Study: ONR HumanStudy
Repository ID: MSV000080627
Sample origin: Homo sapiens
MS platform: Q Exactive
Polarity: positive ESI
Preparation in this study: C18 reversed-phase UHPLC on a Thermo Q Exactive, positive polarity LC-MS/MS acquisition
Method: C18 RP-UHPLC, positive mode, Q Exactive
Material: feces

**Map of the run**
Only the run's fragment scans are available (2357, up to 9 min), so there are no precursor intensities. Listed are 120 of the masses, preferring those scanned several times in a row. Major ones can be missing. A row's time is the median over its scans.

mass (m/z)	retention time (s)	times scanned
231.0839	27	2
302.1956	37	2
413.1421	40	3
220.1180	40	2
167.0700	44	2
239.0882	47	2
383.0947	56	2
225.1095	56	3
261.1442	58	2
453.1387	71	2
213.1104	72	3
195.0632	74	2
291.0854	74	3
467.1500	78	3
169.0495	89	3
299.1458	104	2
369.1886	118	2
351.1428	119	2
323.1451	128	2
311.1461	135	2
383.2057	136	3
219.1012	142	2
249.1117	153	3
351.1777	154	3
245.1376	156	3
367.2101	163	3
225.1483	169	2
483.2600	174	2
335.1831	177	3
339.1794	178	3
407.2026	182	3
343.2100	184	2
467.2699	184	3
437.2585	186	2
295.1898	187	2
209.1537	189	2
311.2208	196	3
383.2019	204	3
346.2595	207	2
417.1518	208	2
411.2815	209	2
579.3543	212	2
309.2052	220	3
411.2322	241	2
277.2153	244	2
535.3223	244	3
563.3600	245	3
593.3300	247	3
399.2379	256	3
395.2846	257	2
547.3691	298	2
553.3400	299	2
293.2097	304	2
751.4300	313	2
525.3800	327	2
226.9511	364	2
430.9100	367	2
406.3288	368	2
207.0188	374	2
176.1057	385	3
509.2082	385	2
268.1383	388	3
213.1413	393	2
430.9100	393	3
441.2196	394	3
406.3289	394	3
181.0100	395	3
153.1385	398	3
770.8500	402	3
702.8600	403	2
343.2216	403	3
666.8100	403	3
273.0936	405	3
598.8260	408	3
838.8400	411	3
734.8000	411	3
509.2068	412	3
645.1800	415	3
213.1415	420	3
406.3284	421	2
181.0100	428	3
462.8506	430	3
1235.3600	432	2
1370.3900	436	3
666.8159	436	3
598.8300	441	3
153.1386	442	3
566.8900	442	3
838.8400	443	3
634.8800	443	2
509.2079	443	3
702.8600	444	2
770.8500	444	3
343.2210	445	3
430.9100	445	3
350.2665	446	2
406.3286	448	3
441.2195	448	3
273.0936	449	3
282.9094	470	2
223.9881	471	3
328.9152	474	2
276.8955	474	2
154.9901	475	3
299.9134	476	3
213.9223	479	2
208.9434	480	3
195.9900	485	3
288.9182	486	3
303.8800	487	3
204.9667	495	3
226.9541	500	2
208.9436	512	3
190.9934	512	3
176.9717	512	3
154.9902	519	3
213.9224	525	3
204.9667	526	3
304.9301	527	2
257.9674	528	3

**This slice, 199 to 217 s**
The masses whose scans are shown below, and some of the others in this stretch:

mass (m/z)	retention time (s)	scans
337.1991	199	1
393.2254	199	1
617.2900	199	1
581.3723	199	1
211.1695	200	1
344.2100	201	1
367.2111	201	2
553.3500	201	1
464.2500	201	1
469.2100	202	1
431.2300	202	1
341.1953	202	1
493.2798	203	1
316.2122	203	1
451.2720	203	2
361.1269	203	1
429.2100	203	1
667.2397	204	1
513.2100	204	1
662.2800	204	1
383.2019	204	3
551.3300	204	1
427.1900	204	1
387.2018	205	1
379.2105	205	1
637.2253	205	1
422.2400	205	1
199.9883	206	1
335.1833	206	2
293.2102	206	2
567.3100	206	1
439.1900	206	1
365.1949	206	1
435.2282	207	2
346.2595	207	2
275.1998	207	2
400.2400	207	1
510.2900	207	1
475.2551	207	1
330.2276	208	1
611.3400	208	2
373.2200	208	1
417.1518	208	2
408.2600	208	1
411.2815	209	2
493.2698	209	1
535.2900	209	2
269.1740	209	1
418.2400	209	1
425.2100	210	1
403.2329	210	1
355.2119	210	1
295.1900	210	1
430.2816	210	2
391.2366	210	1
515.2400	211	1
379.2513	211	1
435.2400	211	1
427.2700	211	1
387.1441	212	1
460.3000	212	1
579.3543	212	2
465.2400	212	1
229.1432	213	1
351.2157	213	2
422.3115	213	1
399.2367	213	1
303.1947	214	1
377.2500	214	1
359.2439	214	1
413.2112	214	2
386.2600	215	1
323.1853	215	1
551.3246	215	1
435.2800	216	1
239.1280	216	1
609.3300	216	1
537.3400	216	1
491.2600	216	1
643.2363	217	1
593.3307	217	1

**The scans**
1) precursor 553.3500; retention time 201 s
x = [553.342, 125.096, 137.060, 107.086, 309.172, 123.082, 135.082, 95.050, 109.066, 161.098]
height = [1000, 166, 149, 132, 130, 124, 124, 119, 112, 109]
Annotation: By mass alone: 109.066 C7H9O+, 107.086 C8H11+, 95.050 C6H7O+.

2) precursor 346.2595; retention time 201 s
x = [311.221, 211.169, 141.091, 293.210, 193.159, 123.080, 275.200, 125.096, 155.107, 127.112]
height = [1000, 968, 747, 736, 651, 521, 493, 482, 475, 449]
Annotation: C18H36NO5+; most likely C18H32O5 as [M+NH4]+. No structure assigned. This scan alone may not settle the call. Estimated probability 0.85.
Peak formulas, by exact mass: 127.112: C8H15O+ | 141.091: C8H13O2+ | 155.107: C9H15O2+ | 211.169: C13H23O2+ | 275.200: C18H27O2+ | 293.210: C18H29O3+ | 311.221: C18H31O4+

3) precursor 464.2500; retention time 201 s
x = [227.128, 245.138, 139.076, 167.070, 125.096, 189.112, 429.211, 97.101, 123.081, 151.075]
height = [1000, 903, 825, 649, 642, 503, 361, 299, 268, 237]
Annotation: Best ion formula, uncertain: C21H38NO10+.
Peak formulas, by exact mass: 97.101: C7H13+ | 139.076: C8H11O2+ | 151.075: C9H11O2+ | 167.070: C9H11O3+ | 189.112: C9H17O4+ | 227.128: C12H19O4+ | 245.138: C12H21O5+ | 429.211: C21H33O9+

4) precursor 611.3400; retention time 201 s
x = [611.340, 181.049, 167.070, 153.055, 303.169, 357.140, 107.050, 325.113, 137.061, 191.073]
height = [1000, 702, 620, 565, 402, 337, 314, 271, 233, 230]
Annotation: By mass alone: 107.050 C7H7O+.

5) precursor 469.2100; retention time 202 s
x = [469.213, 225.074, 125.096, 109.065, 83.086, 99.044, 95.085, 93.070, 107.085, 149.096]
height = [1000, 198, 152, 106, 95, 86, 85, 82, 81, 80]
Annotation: By mass alone: 107.085 C8H11+, 95.085 C7H11+, 93.070 C7H9+, 83.086 C6H11+.

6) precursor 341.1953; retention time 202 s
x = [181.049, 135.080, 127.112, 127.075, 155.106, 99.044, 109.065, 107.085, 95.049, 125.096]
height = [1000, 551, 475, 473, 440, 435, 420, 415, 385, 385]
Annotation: The ion is C18H29O6+. This scan alone may not settle the call. Estimated probability 0.95.
Peak formulas, by exact mass: 95.049: C6H7O+ | 99.044: C5H7O2+ | 107.085: C8H11+ | 109.065: C7H9O+ | 127.075: C7H11O2+ | 127.112: C8H15O+ | 155.106: C9H15O2+ | 181.049: C9H9O4+

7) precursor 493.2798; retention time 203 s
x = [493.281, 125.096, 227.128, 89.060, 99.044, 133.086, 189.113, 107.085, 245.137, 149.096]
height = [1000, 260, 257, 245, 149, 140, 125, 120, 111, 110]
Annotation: Tentative formulas, best first: C27H41O8+ 0.79. Under C27H41O8+: fragment formulas: 245.137 C12H21O5+, 227.128 C12H19O4+, 189.113 C9H17O4+, 107.085 C8H11+, 99.044 C5H7O2+.

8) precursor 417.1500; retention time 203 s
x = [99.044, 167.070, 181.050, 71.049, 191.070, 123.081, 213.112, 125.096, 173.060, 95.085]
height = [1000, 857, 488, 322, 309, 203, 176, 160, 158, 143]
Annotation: By mass alone: 95.085 C7H11+. Tentative formulas, best first: C17H25N2O10+ 0.27.

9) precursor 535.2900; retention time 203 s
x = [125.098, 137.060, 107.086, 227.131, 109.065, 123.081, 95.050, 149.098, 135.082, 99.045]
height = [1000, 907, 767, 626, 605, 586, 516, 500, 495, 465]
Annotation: By mass alone: 107.086 C8H11+, 99.045 C5H7O2+, 95.050 C6H7O+.

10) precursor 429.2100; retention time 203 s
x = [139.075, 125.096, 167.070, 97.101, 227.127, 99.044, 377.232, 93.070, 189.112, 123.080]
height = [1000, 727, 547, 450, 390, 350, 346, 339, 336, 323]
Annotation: By mass alone: 97.101 C7H13+, 93.070 C7H9+. Tentative formulas, best first: C21H33O9+ 0.26; C25H33O4S+ 0.10; C19H34NaO9+ 0.08.

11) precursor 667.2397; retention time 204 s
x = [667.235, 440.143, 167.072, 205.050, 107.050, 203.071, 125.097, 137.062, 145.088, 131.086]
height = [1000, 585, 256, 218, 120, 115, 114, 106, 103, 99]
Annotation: Best ion formula, uncertain: C33H40NaO13+. This scan alone may not settle the call. Estimated probability 0.73.
Peak formulas, by exact mass: 107.050: C7H7O+ | 131.086: C10H11+ | 203.071: C12H11O3+ | 205.050: C11H9O4+ | 667.235: precursor
Ranked candidates for C33H40O13 [M+Na]+: COc1cc(C2OCC3C(c4cc(OC)c(OC(CO)C(O)c5ccc(OC)c(O)c5OC)c(OC)c4)OCC23)cc(OC)c1O 24% | COc1cc(C(O)C(CO)Oc2c(OC)cc(C3OCC4C(c5cc(OC)c(O)c(OC)c5)OCC34)cc2OC)cc(OC)c1O 13% | not listed 63%

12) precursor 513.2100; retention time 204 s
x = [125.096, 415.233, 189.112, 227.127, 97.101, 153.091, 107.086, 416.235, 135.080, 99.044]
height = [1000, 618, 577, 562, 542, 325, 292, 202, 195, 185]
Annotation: A weak lead: PA 18:2;O4, C21H37O12P, [M+H]+. Estimated probability 0.82.
Peak formulas, by exact mass: 97.101: C7H13+ | 99.044: C5H7O2+ | 107.086: C8H11+ | 153.091: C9H13O2+ | 189.112: C9H17O4+ | 227.127: C12H19O4+ | 415.233: C21H35O8+

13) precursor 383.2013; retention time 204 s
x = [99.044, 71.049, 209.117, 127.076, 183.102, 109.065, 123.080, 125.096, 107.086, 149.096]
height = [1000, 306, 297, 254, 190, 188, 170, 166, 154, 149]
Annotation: Best ion formula, uncertain: C18H32NaO7+. The call may need more than this one scan. Estimated probability 0.63.
Peak formulas, by exact mass: 71.049: C4H7O+ | 99.044: C5H7O2+ | 107.086: C8H11+ | 109.065: C7H9O+ | 127.076: C7H11O2+ | 183.102: C10H15O3+ | 209.117: C12H17O3+
Ranked candidates for C18H32O7 [M+Na]+: Tributyl citrate, CCCCOC(=O)CC(O)(CC(=O)OCCCC)C(=O)OCCCC 43% | not listed 57%

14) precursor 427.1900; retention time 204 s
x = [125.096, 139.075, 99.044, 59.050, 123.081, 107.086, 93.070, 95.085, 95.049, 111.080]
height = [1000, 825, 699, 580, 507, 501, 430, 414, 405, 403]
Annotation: By mass alone: 107.086 C8H11+, 95.085 C7H11+, 93.070 C7H9+, 59.050 C3H7O+. Tentative formulas, best first: C28H27O4+ 0.31.

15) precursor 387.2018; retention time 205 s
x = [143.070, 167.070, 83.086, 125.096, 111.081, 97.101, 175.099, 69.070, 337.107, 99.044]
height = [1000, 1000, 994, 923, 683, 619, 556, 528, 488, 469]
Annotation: Best ion formula, uncertain: C19H31O8+. This scan alone may not settle the call. Estimated probability 0.85.
Peak formulas, by exact mass: 69.070: C5H9+ | 83.086: C6H11+ | 97.101: C7H13+ | 99.044: C5H7O2+ | 111.081: C7H11O+ | 143.070: C7H11O3+ | 167.070: C9H11O3+

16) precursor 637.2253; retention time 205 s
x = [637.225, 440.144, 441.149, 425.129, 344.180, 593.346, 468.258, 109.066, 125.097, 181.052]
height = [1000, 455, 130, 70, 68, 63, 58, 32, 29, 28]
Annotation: C32H38NaO12+; most likely C32H38O12 as [M+Na]+. No structure assigned. Estimated probability 0.72. Likely class: Furanoid lignans.
Peak formulas, by exact mass: 109.066: C7H9O+ | 637.225: precursor

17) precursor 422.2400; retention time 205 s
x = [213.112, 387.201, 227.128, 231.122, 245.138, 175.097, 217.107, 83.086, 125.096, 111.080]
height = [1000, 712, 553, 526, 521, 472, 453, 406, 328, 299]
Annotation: Best ion formula, uncertain: C19H36NO9+.
Peak formulas, by exact mass: 83.086: C6H11+ | 111.080: C7H11O+ | 175.097: C8H15O4+ | 213.112: C11H17O4+ | 217.107: C10H17O5+ | 227.128: C12H19O4+ | 231.122: C11H19O5+ | 245.138: C12H21O5+ | 387.201: C19H31O8+

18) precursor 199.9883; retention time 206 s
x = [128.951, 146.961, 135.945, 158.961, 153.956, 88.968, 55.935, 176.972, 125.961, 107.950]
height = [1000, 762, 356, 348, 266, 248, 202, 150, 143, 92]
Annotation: Reads as inorganic or metal-containing ion. Estimated probability 0.80.

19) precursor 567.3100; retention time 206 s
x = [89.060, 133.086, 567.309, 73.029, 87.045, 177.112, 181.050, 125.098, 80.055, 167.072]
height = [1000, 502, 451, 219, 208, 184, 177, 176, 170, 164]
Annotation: By mass alone: 89.060 C4H9O2+, 87.045 C4H7O2+, 73.029 C3H5O2+.

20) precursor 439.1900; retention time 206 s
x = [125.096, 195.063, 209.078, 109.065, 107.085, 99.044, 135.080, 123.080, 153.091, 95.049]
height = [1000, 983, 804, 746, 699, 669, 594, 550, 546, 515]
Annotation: Best ion formula, uncertain: C20H32NaO9+. This ion alone may not settle the call. Estimated probability 0.71.
Peak formulas, by exact mass: 95.049: C6H7O+ | 99.044: C5H7O2+ | 107.085: C8H11+ | 109.065: C7H9O+ | 153.091: C9H13O2+ | 195.063: C8H12NaO4+ | 209.078: C9H14NaO4+

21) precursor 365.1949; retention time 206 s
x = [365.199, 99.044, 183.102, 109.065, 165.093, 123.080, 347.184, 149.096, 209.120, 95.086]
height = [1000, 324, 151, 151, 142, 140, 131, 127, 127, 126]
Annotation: Losses from the precursor: H2O to 347.184. By mass alone: 95.086 C7H11+. Tentative formulas, best first: C21H25N4O2+ 0.09.

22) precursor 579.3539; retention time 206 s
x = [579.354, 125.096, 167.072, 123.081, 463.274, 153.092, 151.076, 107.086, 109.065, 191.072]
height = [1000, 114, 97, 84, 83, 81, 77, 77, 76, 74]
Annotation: By mass alone: 107.086 C8H11+.

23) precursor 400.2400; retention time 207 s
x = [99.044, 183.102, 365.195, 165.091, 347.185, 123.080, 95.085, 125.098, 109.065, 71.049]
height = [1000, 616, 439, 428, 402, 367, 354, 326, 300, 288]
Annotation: By mass alone: 95.085 C7H11+.

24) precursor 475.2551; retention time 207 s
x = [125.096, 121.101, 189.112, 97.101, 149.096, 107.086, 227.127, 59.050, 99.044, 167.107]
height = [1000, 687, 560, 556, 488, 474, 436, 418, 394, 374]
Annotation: By mass alone: 107.086 C8H11+, 97.101 C7H13+, 59.050 C3H7O+. Tentative formulas, best first: C23H39O10+ 0.25.

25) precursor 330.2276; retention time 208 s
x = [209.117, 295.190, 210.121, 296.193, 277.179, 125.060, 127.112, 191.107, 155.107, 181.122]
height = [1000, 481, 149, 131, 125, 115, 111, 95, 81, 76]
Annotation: C17H32NO5+; most likely C17H28O5 as [M+NH4]+. No structure assigned. Much of the strong signal is not assigned to this ion.

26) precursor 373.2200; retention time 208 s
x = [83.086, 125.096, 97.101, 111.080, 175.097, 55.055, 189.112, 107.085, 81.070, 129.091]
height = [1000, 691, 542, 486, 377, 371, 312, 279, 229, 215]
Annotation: Best ion formula, uncertain: C19H33O7+. Estimated probability 0.88.
Peak formulas, by exact mass: 55.055: C4H7+ | 81.070: C6H9+ | 83.086: C6H11+ | 97.101: C7H13+ | 107.085: C8H11+ | 111.080: C7H11O+ | 129.091: C7H13O2+ | 175.097: C8H15O4+ | 189.112: C9H17O4+

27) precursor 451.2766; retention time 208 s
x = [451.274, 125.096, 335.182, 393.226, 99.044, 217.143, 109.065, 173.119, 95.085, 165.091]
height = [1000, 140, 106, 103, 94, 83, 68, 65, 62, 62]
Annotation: By mass alone: 95.085 C7H11+. Tentative formulas, best first: C19H39N4O8+ 0.29.

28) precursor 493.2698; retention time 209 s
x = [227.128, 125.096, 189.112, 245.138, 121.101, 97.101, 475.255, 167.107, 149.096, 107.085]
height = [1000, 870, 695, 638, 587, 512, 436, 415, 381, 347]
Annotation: By mass alone: 107.085 C8H11+, 97.101 C7H13+.

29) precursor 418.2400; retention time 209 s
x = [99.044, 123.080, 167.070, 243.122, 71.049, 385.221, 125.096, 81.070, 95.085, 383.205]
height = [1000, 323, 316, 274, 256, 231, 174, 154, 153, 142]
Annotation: C20H36NO8+; most likely C20H32O8 as [M+NH4]+. No structure assigned. This scan alone may not settle the call. Estimated probability 0.76.
Peak formulas, by exact mass: 71.049: C4H7O+ | 81.070: C6H9+ | 95.085: C7H11+ | 99.044: C5H7O2+ | 167.070: C9H11O3+ | 243.122: C12H19O5+ | 383.205: C20H31O7+

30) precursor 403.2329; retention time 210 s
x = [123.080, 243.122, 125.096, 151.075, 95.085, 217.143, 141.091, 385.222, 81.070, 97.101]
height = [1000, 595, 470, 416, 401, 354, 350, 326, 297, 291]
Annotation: Losses from the precursor: H2O to 385.222. Tentative formulas, best first: C20H35O8+ 0.83; C21H31N4O4+ 0.14. If right, neutral C20H34O8, [M+H]+. Under C20H35O8+: assigned ions: 385.222 C20H33O7+, 243.122 C12H19O5+, 217.143 C11H21O4+, 151.075 C9H11O2+, 141.091 C8H13O2+, 97.101 C7H13+, 95.085 C7H11+, 81.070 C6H9+. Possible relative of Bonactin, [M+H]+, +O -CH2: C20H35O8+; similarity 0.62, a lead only.

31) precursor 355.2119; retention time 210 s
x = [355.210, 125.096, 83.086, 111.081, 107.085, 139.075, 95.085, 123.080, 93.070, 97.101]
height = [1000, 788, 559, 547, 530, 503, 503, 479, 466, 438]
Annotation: Best ion formula, uncertain: C19H31O6+. Estimated probability 0.81.
Peak formulas, by exact mass: 83.086: C6H11+ | 93.070: C7H9+ | 95.085: C7H11+ | 97.101: C7H13+ | 107.085: C8H11+ | 111.081: C7H11O+ | 139.075: C8H11O2+ | 355.210: precursor

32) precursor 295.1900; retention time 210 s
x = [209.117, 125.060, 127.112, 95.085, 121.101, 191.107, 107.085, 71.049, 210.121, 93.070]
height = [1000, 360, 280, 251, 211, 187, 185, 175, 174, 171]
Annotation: Elutes with scan 25, and together they fit one molecule, C17H28O5, as [M+NH4]+ there and [M+H-H2O]+ here. That would make the ion C17H27O4+.
Peak formulas, by exact mass: 71.049: C4H7O+ | 93.070: C7H9+ | 95.085: C7H11+ | 107.085: C8H11+ | 125.060: C7H9O2+ | 127.112: C8H15O+ | 191.107: C12H15O2+ | 209.117: C12H17O3+

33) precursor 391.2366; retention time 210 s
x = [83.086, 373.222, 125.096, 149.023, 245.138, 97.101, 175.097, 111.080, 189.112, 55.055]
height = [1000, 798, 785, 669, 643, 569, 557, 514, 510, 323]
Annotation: Best ion formula, uncertain: C19H35O8+.
Peak formulas, by exact mass: 55.055: C4H7+ | 83.086: C6H11+ | 97.101: C7H13+ | 111.080: C7H11O+ | 149.023: C8H5O3+ | 175.097: C8H15O4+ | 189.112: C9H17O4+ | 245.138: C12H21O5+ | 373.222: C19H33O7+

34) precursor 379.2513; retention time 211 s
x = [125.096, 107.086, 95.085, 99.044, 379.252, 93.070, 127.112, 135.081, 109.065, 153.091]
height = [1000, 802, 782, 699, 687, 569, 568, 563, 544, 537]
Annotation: C22H35O5+; most likely C22H34O5 as [M+H]+. No structure assigned. This scan alone may not settle the call. Estimated probability 0.72.
Peak formulas, by exact mass: 93.070: C7H9+ | 95.085: C7H11+ | 99.044: C5H7O2+ | 107.086: C8H11+ | 109.065: C7H9O+ | 127.112: C8H15O+ | 153.091: C9H13O2+ | 379.252: precursor

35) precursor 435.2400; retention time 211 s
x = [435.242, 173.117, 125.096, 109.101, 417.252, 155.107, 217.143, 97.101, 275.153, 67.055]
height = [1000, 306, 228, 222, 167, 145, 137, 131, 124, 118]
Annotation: By mass alone: 109.101 C8H13+, 97.101 C7H13+, 67.055 C5H7+.

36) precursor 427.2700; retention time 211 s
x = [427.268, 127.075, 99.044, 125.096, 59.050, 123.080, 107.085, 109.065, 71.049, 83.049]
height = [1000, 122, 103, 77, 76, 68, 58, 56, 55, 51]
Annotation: Best ion formula, uncertain: C21H40NaO7+. This ion alone may not settle the call. Estimated probability 0.74.
Peak formulas, by exact mass: 59.050: C3H7O+ | 71.049: C4H7O+ | 83.049: C5H7O+ | 99.044: C5H7O2+ | 107.085: C8H11+ | 109.065: C7H9O+ | 127.075: C7H11O2+ | 427.268: precursor

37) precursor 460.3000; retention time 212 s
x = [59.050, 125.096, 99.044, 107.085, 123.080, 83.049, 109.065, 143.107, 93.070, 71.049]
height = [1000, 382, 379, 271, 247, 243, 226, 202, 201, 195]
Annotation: By mass alone: 107.085 C8H11+, 93.070 C7H9+, 59.050 C3H7O+.

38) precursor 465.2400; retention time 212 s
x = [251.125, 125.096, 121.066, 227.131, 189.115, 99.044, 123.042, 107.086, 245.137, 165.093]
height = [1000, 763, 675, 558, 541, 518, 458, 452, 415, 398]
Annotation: By mass alone: 107.086 C8H11+.

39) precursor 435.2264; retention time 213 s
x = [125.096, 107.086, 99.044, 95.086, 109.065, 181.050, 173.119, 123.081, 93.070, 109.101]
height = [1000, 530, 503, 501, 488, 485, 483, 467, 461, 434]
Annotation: By mass alone: 109.101 C8H13+, 107.086 C8H11+, 95.086 C7H11+, 93.070 C7H9+. Tentative formulas, best first: C26H31N2O4+ 0.26.

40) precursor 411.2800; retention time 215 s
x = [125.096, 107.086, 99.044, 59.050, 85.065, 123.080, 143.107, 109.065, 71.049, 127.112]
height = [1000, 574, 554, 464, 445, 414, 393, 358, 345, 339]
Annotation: By mass alone: 107.086 C8H11+, 59.050 C3H7O+.

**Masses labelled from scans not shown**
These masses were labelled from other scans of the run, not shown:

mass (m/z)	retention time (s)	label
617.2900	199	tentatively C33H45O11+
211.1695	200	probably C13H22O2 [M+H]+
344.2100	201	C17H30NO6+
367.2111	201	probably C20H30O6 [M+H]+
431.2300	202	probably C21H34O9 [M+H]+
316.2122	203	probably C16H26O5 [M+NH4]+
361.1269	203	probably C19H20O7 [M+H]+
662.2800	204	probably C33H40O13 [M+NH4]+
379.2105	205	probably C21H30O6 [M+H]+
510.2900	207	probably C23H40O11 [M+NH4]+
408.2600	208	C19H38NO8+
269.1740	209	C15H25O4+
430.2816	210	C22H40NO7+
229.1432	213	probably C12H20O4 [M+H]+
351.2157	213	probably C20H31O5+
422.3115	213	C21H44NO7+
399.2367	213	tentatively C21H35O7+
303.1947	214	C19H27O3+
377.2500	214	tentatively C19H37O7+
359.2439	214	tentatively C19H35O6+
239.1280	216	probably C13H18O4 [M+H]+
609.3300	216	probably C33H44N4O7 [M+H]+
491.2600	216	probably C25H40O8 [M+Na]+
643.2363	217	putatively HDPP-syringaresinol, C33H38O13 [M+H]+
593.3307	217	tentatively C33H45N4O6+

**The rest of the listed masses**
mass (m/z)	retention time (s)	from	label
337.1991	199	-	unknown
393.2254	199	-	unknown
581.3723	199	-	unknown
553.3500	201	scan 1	unknown
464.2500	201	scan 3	tentatively C21H38NO10+
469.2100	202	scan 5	unknown
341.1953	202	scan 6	probably C18H29O6+
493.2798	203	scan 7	unknown
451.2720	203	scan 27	unknown
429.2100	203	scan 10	unknown
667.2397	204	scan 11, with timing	probably [M+Na]+ of the molecule that gives 662.2800 (C33H40O13)
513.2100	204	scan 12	tentatively PA 18:2;O4, C21H37O12P [M+H]+
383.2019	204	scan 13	tentatively C18H32NaO7+
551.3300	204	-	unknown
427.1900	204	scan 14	unknown
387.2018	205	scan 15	tentatively C19H31O8+
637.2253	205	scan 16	probably C32H38O12 [M+Na]+
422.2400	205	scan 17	tentatively C19H36NO9+
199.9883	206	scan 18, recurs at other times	probably an inorganic or metal-containing ion (perhaps background, or a peak's tail)
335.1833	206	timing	probably [M+Na]+ of the molecule that gives 330.2276 (C17H28O5)
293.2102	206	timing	probably [M+H-2H2O]+ of the molecule that gives 346.2595 (C18H32O5)
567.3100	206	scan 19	unknown
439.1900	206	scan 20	tentatively C20H32NaO9+
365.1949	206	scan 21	unknown
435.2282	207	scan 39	unknown
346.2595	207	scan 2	probably C18H32O5 [M+NH4]+
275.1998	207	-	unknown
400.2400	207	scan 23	unknown
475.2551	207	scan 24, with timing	probably [M+H-H2O]+ of the molecule that gives 510.2900 (C23H40O11)
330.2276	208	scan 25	probably C17H28O5 [M+NH4]+ (the spectrum may be mixed)
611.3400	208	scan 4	unknown
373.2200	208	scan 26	tentatively C19H33O7+
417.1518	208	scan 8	unknown
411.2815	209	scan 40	unknown
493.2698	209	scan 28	unknown
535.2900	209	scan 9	unknown
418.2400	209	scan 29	probably C20H32O8 [M+NH4]+
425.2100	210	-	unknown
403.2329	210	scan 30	unknown
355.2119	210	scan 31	tentatively C19H31O6+
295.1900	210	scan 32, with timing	probably [M+H-H2O]+ of the molecule that gives 330.2276 (C17H28O5)
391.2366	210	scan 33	tentatively C19H35O8+
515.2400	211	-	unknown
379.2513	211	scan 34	probably C22H34O5 [M+H]+
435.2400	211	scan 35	unknown
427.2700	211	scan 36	tentatively C21H40NaO7+
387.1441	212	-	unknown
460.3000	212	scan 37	unknown
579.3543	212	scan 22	unknown
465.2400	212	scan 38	unknown
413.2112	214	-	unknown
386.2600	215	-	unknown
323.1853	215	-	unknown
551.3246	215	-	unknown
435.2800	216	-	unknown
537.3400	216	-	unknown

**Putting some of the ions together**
- At 204 s, 2 masses probably come from one molecule, C33H40O13: 662.2800 [M+NH4]+ and 667.2397 [M+Na]+.
- At 207 s, 2 masses probably come from one molecule, C18H32O5: 346.2595 [M+NH4]+ and 293.2102 [M+H-2H2O]+.
- At 207 s, 2 masses probably come from one molecule, C23H40O11: 510.2900 [M+NH4]+ and 475.2551 [M+H-H2O]+.
- At 208 s, 3 masses probably come from one molecule, C17H28O5: 330.2276 [M+NH4]+, 335.1833 [M+Na]+ and 295.1900 [M+H-H2O]+.